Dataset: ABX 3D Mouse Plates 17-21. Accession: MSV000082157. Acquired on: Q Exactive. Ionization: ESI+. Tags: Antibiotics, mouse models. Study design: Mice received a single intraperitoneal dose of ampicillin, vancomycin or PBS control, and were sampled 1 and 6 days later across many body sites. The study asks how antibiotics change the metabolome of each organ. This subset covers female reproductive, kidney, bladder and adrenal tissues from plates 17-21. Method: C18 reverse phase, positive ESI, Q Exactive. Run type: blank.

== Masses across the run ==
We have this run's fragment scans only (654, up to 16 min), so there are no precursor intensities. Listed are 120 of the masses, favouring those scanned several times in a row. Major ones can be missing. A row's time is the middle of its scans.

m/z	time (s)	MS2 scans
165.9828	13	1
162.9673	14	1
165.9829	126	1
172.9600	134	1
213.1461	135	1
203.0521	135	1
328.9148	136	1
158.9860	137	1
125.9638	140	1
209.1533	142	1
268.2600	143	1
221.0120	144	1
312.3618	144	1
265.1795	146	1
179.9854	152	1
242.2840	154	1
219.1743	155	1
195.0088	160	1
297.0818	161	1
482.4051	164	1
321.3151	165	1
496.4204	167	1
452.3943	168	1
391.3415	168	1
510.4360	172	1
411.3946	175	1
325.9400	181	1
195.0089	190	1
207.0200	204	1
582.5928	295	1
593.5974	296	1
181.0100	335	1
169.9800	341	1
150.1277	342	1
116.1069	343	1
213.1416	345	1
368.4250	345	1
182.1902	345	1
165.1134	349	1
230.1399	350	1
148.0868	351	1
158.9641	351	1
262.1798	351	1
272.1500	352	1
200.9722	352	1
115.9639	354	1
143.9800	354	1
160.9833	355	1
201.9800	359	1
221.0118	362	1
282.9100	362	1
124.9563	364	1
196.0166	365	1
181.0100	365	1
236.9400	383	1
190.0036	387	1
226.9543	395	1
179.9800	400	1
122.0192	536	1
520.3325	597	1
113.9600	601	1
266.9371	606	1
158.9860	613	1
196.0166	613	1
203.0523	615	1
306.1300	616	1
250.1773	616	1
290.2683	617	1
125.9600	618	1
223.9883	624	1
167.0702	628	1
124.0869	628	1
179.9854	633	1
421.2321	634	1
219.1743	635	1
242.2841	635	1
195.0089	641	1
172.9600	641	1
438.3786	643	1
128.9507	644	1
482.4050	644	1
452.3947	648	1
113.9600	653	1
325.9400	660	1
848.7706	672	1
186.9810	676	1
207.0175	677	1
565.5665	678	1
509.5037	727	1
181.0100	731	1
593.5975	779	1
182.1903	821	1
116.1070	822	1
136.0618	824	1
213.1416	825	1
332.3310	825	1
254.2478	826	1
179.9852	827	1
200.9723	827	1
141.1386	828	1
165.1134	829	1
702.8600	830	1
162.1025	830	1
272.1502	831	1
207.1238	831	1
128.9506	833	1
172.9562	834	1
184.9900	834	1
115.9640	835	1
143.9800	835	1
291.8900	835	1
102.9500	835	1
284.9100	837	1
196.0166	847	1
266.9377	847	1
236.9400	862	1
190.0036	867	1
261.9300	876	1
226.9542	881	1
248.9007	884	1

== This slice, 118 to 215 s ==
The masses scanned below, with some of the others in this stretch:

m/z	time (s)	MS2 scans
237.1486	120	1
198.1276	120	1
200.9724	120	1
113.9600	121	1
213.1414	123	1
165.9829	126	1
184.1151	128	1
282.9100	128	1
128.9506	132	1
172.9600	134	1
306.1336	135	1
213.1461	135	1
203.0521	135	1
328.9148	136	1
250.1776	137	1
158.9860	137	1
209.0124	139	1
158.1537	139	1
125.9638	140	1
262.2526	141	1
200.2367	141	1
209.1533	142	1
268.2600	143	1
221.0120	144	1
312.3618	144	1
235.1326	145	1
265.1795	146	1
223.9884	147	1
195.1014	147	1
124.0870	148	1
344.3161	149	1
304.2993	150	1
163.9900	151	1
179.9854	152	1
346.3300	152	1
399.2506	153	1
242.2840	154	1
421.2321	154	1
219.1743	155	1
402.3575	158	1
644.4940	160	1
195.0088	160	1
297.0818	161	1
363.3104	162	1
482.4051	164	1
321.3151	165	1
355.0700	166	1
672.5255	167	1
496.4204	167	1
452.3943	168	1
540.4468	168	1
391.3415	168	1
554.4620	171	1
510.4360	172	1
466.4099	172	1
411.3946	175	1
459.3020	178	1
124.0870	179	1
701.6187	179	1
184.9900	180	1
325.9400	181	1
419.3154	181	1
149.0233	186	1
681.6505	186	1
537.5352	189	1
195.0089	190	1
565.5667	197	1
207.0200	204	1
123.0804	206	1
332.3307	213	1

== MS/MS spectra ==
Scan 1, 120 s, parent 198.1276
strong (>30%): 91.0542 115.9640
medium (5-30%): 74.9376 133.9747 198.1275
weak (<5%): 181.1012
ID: Composition C14H16N+; not identified further. Class: Benzene and substituted derivatives.
Annotated peaks: 198.1275 precursor; 181.1012 C14H13+ loss of NH3; 91.0542 C7H7+

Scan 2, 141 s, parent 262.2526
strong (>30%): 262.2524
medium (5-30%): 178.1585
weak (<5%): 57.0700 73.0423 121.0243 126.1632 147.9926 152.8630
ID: Composition C18H32N+; not identified further.
Annotated peaks: 262.2524 precursor; 178.1585 C12H20N+ loss of C6H12; 57.0700 C4H9+

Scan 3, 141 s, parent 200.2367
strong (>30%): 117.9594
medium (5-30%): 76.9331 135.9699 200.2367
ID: Ion formula probably C13H30N+. Some main peaks are unassigned, so the spectrum may be mixed.

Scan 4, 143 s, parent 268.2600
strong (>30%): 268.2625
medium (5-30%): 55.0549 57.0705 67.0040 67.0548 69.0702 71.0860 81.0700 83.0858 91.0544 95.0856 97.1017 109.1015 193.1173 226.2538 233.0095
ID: Not annotated.

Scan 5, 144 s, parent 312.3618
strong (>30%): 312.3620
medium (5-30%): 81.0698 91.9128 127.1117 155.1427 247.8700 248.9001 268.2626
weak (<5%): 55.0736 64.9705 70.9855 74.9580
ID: Unknown.

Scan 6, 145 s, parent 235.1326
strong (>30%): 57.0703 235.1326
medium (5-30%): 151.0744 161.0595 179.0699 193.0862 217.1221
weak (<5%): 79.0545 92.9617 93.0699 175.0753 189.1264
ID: Composition C14H19O3+; not identified further.
Annotated peaks: 235.1326 precursor; 217.1221 C14H17O2+ loss of H2O; 193.0862 C11H13O3+ loss of C3H6; 179.0699 C10H11O3+ loss of C4H8; 175.0753 C11H11O2+ loss of C3H8O; 161.0595 C10H9O2+ loss of C4H10O; 93.0699 C7H9+; 79.0545 C6H7+; 57.0703 C4H9+

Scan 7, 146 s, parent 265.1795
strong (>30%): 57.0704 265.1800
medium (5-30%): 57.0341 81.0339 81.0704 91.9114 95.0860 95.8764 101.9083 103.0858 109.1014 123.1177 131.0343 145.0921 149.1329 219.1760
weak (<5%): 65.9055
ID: Likely formula C16H24O3 ([M+H]+, ion C16H25O3+).
Annotated peaks: 265.1800 precursor; 149.1329 C11H17+; 123.1177 C9H15+; 109.1014 C8H13+; 95.0860 C7H11+; 81.0704 C6H9+; 81.0339 C5H5O+; 57.0704 C4H9+; 57.0341 C3H5O+

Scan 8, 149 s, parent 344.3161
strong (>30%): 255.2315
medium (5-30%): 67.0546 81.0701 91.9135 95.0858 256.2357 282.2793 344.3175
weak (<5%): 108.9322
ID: Likely formula C20H42NO3 ([M]+, ion C20H42NO3+).
Annotated peaks: 344.3175 precursor; 282.2793 C18H36NO+ loss of C2H6O2; 255.2315 C16H31O2+ loss of C4H11NO; 95.0858 C7H11+; 81.0701 C6H9+; 67.0546 C5H7+
Candidates for C20H42NO3 [M]+, with the chance of each: CCCCCCCCCCCCCC(=O)OCC[N+](C)(C)CCO (in silico), p=13%; something else, p=87%

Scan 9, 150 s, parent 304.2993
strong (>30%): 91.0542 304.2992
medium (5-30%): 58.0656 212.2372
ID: [M]+ of C21H38N: Benzododecinium, CCCCCCCCCCCC[N+](C)(C)Cc1ccccc1, or an isomer much like it. Class: Benzene and substituted derivatives.
Annotated peaks: 304.2992 precursor; 212.2372 C14H30N+ loss of C7H8; 91.0542 C7H7+; 58.0656 C3H8N+
Candidates for C21H38N [M]+, with the chance of each: Benzododecinium, CCCCCCCCCCCC[N+](C)(C)Cc1ccccc1, p=48%; something else, p=52%

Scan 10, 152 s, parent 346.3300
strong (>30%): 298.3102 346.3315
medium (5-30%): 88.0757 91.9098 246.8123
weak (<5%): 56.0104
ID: Tentative formulas, best first: C20H44NO3+ 0.11.

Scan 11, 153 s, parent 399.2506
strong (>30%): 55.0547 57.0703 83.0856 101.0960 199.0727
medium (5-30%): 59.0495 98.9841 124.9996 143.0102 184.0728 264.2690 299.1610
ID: Tentatively Tri(butoxyethyl)phosphate, CCCCOCCOP(=O)(OCCOCCCC)OCCOCCCC (C18H39O7P, [M+H]+). Class: Organic phosphoric acids and derivatives.
Annotated peaks: 299.1610 C12H28O6P+; 199.0727 C6H16O5P+; 143.0102 C2H8O5P+; 124.9996 C2H6O4P+; 101.0960 C6H13O+; 98.9841 H4O4P+; 83.0856 C6H11+; 59.0495 C3H7O+; 57.0703 C4H9+; 55.0547 C4H7+
Candidates for C18H39O7P [M+H]+, with the chance of each: Tri(butoxyethyl)phosphate, CCCCOCCOP(=O)(OCCOCCCC)OCCOCCCC, p=51%; something else, p=49%

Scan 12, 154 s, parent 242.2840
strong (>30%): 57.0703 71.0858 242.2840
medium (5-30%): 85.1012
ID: Composition C16H36N+; not identified further. Class: Organonitrogen compounds.
Annotated peaks: 242.2840 precursor; 85.1012 C6H13+; 71.0858 C5H11+; 57.0703 C4H9+

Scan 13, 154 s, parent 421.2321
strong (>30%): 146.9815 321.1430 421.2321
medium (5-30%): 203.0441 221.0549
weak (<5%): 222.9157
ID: Appears at about the same time as scan 11, and together they fit one molecule, C18H39O7P, as [M+H]+ there and [M+Na]+ here. So this ion is probably C18H39NaO7P+.
Annotated peaks: 421.2321 precursor; 321.1430 C12H27NaO6P+; 221.0549 C6H15NaO5P+; 203.0441 C6H13NaO4P+; 146.9815 C2H5NaO4P+

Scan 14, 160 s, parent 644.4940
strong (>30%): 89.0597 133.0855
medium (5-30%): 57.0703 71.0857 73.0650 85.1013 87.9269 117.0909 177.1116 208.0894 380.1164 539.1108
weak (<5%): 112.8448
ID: Tentatively CCCCCCCCCCCCOCCOCCOCCOCCOCCOCCOCCOCCOCCOCCO or a related isomer (C32H66O11, [M+NH4]+). Class: Organooxygen compounds.
Annotated peaks: 177.1116 C8H17O4+; 133.0855 C6H13O3+; 117.0909 C6H13O2+; 89.0597 C4H9O2+; 85.1013 C6H13+; 73.0650 C4H9O+; 71.0857 C5H11+; 57.0703 C4H9+

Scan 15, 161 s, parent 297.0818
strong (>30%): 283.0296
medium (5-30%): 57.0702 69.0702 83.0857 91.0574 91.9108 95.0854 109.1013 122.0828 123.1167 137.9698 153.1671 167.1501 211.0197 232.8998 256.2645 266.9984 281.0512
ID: Reads as metal adduct ion. This scan alone may not settle the call.

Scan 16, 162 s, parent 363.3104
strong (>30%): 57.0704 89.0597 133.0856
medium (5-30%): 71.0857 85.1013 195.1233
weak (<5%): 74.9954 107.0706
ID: Tentative: 3,6,9,12-Tetraoxatetracosan-1-ol (C20H42O5, [M+H]+), CCCCCCCCCCCCOCCOCCOCCOCCO, or a close isomer. Chain isomers are possible.
Annotated peaks: 195.1233 C8H19O5+; 107.0706 C4H11O3+; 85.1013 C6H13+; 71.0857 C5H11+; 57.0704 C4H9+

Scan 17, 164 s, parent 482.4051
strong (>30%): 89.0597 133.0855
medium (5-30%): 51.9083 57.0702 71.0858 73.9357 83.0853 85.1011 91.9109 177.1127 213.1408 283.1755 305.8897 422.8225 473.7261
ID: Likely formula C25H52O7 ([M+NH4]+, ion C25H56NO7+). Class: Organooxygen compounds.
Annotated peaks: 283.1755 C12H27O7+; 85.1011 C6H13+; 83.0853 C6H11+; 71.0858 C5H11+; 57.0702 C4H9+

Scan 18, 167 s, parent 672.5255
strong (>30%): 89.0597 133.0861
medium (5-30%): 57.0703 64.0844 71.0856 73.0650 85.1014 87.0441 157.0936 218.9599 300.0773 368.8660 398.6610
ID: Tentatively CCCCCCCCCCCCCCOCCOCCOCCOCCOCCOCCOCCOCCOCCOCCO or a related isomer (C34H70O11, [M+NH4]+). Class: Organooxygen compounds.
Annotated peaks: 133.0861 C6H13O3+; 89.0597 C4H9O2+; 87.0441 C4H7O2+; 85.1014 C6H13+; 73.0650 C4H9O+; 71.0856 C5H11+; 57.0703 C4H9+

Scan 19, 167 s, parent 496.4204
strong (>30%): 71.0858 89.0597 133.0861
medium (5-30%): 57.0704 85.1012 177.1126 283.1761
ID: Likely formula C26H54O7 ([M+NH4]+, ion C26H58NO7+). Class: Organooxygen compounds.
Annotated peaks: 283.1761 C12H27O7+; 85.1012 C6H13+; 71.0858 C5H11+; 57.0704 C4H9+
Candidates for C26H54O7 [M+NH4]+, with the chance of each: 3,6,9,12,15,18-Hexaoxadotriacontan-1-ol, CCCCCCCCCCCCCCOCCOCCOCCOCCOCCOCCO, p=57%; something else, p=43%

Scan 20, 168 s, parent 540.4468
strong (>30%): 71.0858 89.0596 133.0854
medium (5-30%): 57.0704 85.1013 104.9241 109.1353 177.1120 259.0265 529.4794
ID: Likely formula C28H58O8 ([M+NH4]+, ion C28H62NO8+). Class: Organooxygen compounds.
Annotated peaks: 85.1013 C6H13+; 71.0858 C5H11+; 57.0704 C4H9+
Candidates for C28H58O8 [M+NH4]+, with the chance of each: CCCCCCCCCCCCCCOCCOCCOCCOCCOCCOCCOCCO, p=54%; something else, p=46%

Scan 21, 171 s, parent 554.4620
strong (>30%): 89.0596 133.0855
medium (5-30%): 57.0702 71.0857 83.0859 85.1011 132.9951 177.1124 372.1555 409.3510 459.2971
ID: Tentatively CCCCCCCCCCCCCCCOCCOCCOCCOCCOCCOCCOCCO or a related isomer (C29H60O8, [M+NH4]+). Class: Organooxygen compounds.
Annotated peaks: 85.1011 C6H13+; 83.0859 C6H11+; 71.0857 C5H11+; 57.0702 C4H9+

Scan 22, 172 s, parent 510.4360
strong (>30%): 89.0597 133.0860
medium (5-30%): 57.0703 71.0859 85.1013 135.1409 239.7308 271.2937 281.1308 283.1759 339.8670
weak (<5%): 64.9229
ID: Likely formula C27H56O7 ([M+NH4]+, ion C27H60NO7+). Class: Organooxygen compounds.
Annotated peaks: 283.1759 C12H27O7+; 85.1013 C6H13+; 71.0859 C5H11+; 57.0703 C4H9+
Candidates for C27H56O7 [M+NH4]+, with the chance of each: CCCCCCCCCCCCCCCOCCOCCOCCOCCOCCOCCO, p=57%; something else, p=43%

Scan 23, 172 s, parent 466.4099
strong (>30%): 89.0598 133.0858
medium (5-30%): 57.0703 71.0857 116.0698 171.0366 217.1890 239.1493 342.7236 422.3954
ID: Likely formula C25H52O6 ([M+NH4]+, ion C25H56NO6+). Class: Organooxygen compounds.
Annotated peaks: 239.1493 C10H23O6+; 71.0857 C5H11+; 57.0703 C4H9+

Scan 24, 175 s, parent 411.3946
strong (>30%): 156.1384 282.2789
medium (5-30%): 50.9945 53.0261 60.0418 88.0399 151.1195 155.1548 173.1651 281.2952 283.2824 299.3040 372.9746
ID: Likely formula C25H50N2O2 ([M+H]+, ion C25H51N2O2+). Class: Fatty Acyls.
Annotated peaks: 282.2789 C18H36NO+; 281.2952 C18H37N2+; 173.1651 C9H21N2O+; 156.1384 C9H18NO+; 155.1548 C9H19N2+; 88.0399 C3H6NO2+
Candidates for C25H50N2O2 [M+H]+, with the chance of each: CCCCCCCCCCCCCCCC(=O)NCCNC(=O)CCCCCC (in silico), p=13%; something else, p=87%

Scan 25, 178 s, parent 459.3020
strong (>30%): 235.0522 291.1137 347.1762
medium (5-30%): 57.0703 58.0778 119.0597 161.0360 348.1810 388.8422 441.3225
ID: Likely formula C28H43O3P ([M+H]+, ion C28H44O3P+). Class: Benzene and substituted derivatives.
Annotated peaks: 347.1762 C20H28O3P+; 291.1137 C16H20O3P+; 235.0522 C12H12O3P+; 161.0360 C6H10O3P+; 57.0703 C4H9+
Candidates for C28H43O3P [M+H]+, with the chance of each: bis(2,4-ditert-butylphenyl) hydrogen phosphite, CC(C)(C)c1ccc(OP(O)Oc2ccc(C(C)(C)C)cc2C(C)(C)C)c(C(C)(C)C)c1, p=30%; bis(3,5-ditert-butylphenyl) hydrogen phosphite, CC(C)(C)c1cc(OP(O)Oc2cc(C(C)(C)C)cc(C(C)(C)C)c2)cc(C(C)(C)C)c1, p=3%; bis(3,4-ditert-butylphenyl) hydrogen phosphite, CC(C)(C)c1ccc(OP(O)Oc2ccc(C(C)(C)C)c(C(C)(C)C)c2)cc1C(C)(C)C, p=3%; something else, p=64%

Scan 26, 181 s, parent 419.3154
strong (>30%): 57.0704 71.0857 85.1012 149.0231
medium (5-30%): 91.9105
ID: Likely formula C26H42O4 ([M+H]+, ion C26H43O4+). Class: Benzene and substituted derivatives.
Annotated peaks: 149.0231 C8H5O3+; 85.1012 C6H13+; 71.0857 C5H11+; 57.0704 C4H9+

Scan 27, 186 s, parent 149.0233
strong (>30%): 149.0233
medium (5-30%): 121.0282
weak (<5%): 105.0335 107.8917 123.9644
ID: Composition C8H5O3+; not identified further.
Annotated peaks: 149.0233 precursor; 121.0282 C7H5O2+ loss of CO; 105.0335 C7H5O+ loss of CO2

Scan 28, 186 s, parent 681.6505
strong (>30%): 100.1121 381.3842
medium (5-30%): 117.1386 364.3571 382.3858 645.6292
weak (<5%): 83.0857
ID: Likely formula C42H84N2O4 ([M+H]+, ion C42H85N2O4+). Class: Fatty Acyls.
Annotated peaks: 645.6292 C42H81N2O2+ loss of 2 H2O; 381.3842 C24H49N2O+; 364.3571 C24H46NO+; 117.1386 C6H17N2+; 100.1121 C6H14N+; 83.0857 C6H11+

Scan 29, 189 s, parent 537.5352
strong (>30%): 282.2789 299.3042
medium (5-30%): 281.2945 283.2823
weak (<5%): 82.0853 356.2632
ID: Likely formula C34H68N2O2 ([M+H]+, ion C34H69N2O2+). Class: Fatty Acyls.
Annotated peaks: 282.2789 C18H36NO+; 281.2945 C18H37N2+
Candidates for C34H68N2O2 [M+H]+, with the chance of each: N-[2-(hexadecanoylamino)ethyl]hexadecanamide, CCCCCCCCCCCCCCCC(=O)NCCNC(=O)CCCCCCCCCCCCCCC, p=51%; something else, p=49%

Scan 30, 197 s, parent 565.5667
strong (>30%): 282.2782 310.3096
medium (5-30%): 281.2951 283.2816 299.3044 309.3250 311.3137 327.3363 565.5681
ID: Likely formula C36H72N2O2 ([M+H]+, ion C36H73N2O2+). Class: Fatty Acyls.
Annotated peaks: 565.5681 precursor; 327.3363 C20H43N2O+; 310.3096 C20H40NO+; 309.3250 C20H41N2+; 299.3044 C18H39N2O+; 282.2782 C18H36NO+; 281.2951 C18H37N2+
Candidates for C36H72N2O2 [M+H]+, with the chance of each: N-[2-(hexadecanoylamino)ethyl]octadecanamide, CCCCCCCCCCCCCCCCCC(=O)NCCNC(=O)CCCCCCCCCCCCCCC, p=55%; something else, p=45%

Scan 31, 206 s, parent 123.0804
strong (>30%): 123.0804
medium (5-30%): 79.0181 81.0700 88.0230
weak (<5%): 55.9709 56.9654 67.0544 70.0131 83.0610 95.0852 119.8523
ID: Likely formula C8H10O ([M+H]+, ion C8H11O+).
Annotated peaks: 123.0804 precursor; 95.0852 C7H11+ loss of CO; 81.0700 C6H9+ loss of C2H2O; 79.0181 C5H3O+ loss of C3H8; 67.0544 C5H7+ loss of C3H4O

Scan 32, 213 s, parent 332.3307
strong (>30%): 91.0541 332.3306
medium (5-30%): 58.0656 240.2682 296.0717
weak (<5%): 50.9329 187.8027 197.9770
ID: [M]+ of C23H42N: Benzyl-dimethyl-tetradecylammonium, CCCCCCCCCCCCCC[N+](C)(C)Cc1ccccc1, or an isomer much like it. Class: Benzene and substituted derivatives.
Annotated peaks: 332.3306 precursor; 240.2682 C16H34N+ loss of C7H8; 91.0541 C7H7+; 58.0656 C3H8N+
Candidates for C23H42N [M]+, with the chance of each: Benzyl-dimethyl-tetradecylammonium, CCCCCCCCCCCCCC[N+](C)(C)Cc1ccccc1, p=47%; something else, p=53%

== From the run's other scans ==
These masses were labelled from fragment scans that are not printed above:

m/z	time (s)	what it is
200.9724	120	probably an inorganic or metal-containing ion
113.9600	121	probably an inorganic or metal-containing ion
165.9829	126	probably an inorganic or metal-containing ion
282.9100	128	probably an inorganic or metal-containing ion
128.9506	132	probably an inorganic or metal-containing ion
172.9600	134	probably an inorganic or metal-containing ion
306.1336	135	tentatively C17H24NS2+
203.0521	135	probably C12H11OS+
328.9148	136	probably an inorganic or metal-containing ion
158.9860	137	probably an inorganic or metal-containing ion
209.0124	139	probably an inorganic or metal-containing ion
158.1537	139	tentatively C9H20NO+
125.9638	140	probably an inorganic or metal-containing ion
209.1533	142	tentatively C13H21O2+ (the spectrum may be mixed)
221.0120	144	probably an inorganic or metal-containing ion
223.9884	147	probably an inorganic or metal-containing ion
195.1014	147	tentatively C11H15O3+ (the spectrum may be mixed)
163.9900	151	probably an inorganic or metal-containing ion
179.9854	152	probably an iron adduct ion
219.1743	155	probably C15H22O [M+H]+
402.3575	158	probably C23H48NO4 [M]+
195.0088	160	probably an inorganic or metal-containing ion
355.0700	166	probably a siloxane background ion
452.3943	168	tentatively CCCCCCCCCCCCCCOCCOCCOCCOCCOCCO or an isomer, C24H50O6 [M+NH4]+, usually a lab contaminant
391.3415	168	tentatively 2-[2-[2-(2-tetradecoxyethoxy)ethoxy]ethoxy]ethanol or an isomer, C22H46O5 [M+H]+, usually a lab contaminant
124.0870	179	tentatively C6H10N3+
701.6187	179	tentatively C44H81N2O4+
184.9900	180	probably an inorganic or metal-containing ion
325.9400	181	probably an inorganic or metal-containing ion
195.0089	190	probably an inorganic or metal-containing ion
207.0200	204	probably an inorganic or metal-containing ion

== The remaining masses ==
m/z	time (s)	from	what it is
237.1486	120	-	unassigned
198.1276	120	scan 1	C14H16N+
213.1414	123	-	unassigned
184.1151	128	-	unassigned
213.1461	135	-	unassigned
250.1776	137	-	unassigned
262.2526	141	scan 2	C18H32N+
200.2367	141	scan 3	tentatively C13H30N+ (the spectrum may be mixed)
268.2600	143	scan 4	unassigned
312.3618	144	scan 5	unassigned
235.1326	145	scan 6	C14H19O3+
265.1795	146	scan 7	probably C16H24O3 [M+H]+
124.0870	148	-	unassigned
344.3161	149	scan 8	probably C20H42NO3 [M]+
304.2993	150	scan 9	Benzododecinium or an isomer, C21H38N [M]+, usually a lab contaminant
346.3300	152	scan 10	unassigned
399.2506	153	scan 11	tentatively Tri(butoxyethyl)phosphate, C18H39O7P [M+H]+, usually a lab contaminant
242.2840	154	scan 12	C16H36N+
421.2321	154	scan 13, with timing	probably [M+Na]+ of the molecule that gives 399.2506 (tentatively Tri(butoxyethyl)phosphate), usually a lab contaminant
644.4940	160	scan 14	tentatively CCCCCCCCCCCCOCCOCCOCCOCCOCCOCCOCCOCCOCCOCCO or an isomer, C32H66O11 [M+NH4]+, usually a lab contaminant
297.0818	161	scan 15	probably a metal adduct ion
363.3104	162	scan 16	tentatively 3,6,9,12-Tetraoxatetracosan-1-ol or an isomer, C20H42O5 [M+H]+, usually a lab contaminant
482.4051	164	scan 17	probably C25H52O7 [M+NH4]+
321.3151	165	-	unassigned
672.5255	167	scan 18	tentatively CCCCCCCCCCCCCCOCCOCCOCCOCCOCCOCCOCCOCCOCCOCCO or an isomer, C34H70O11 [M+NH4]+, usually a lab contaminant
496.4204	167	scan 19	probably C26H54O7 [M+NH4]+
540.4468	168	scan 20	probably C28H58O8 [M+NH4]+
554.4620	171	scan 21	tentatively CCCCCCCCCCCCCCCOCCOCCOCCOCCOCCOCCOCCO or an isomer, C29H60O8 [M+NH4]+, usually a lab contaminant
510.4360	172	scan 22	probably C27H56O7 [M+NH4]+
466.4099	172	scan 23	probably C25H52O6 [M+NH4]+
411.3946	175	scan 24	probably C25H50N2O2 [M+H]+
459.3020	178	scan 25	probably C28H43O3P [M+H]+
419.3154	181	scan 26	probably C26H42O4 [M+H]+
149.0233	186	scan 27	C8H5O3+
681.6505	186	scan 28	probably C42H84N2O4 [M+H]+
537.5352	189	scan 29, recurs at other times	probably C34H68N2O2 [M+H]+ (perhaps background, or a peak's tail)
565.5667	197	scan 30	probably C36H72N2O2 [M+H]+
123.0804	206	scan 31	probably C8H10O [M+H]+
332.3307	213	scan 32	Benzyl-dimethyl-tetradecylammonium or an isomer, C23H42N [M]+, usually a lab contaminant

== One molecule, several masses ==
- At 153 s, 2 masses probably come from one molecule, tentatively Tri(butoxyethyl)phosphate (C18H39O7P), usually a lab contaminant: 399.2506 [M+H]+ and 421.2321 [M+Na]+.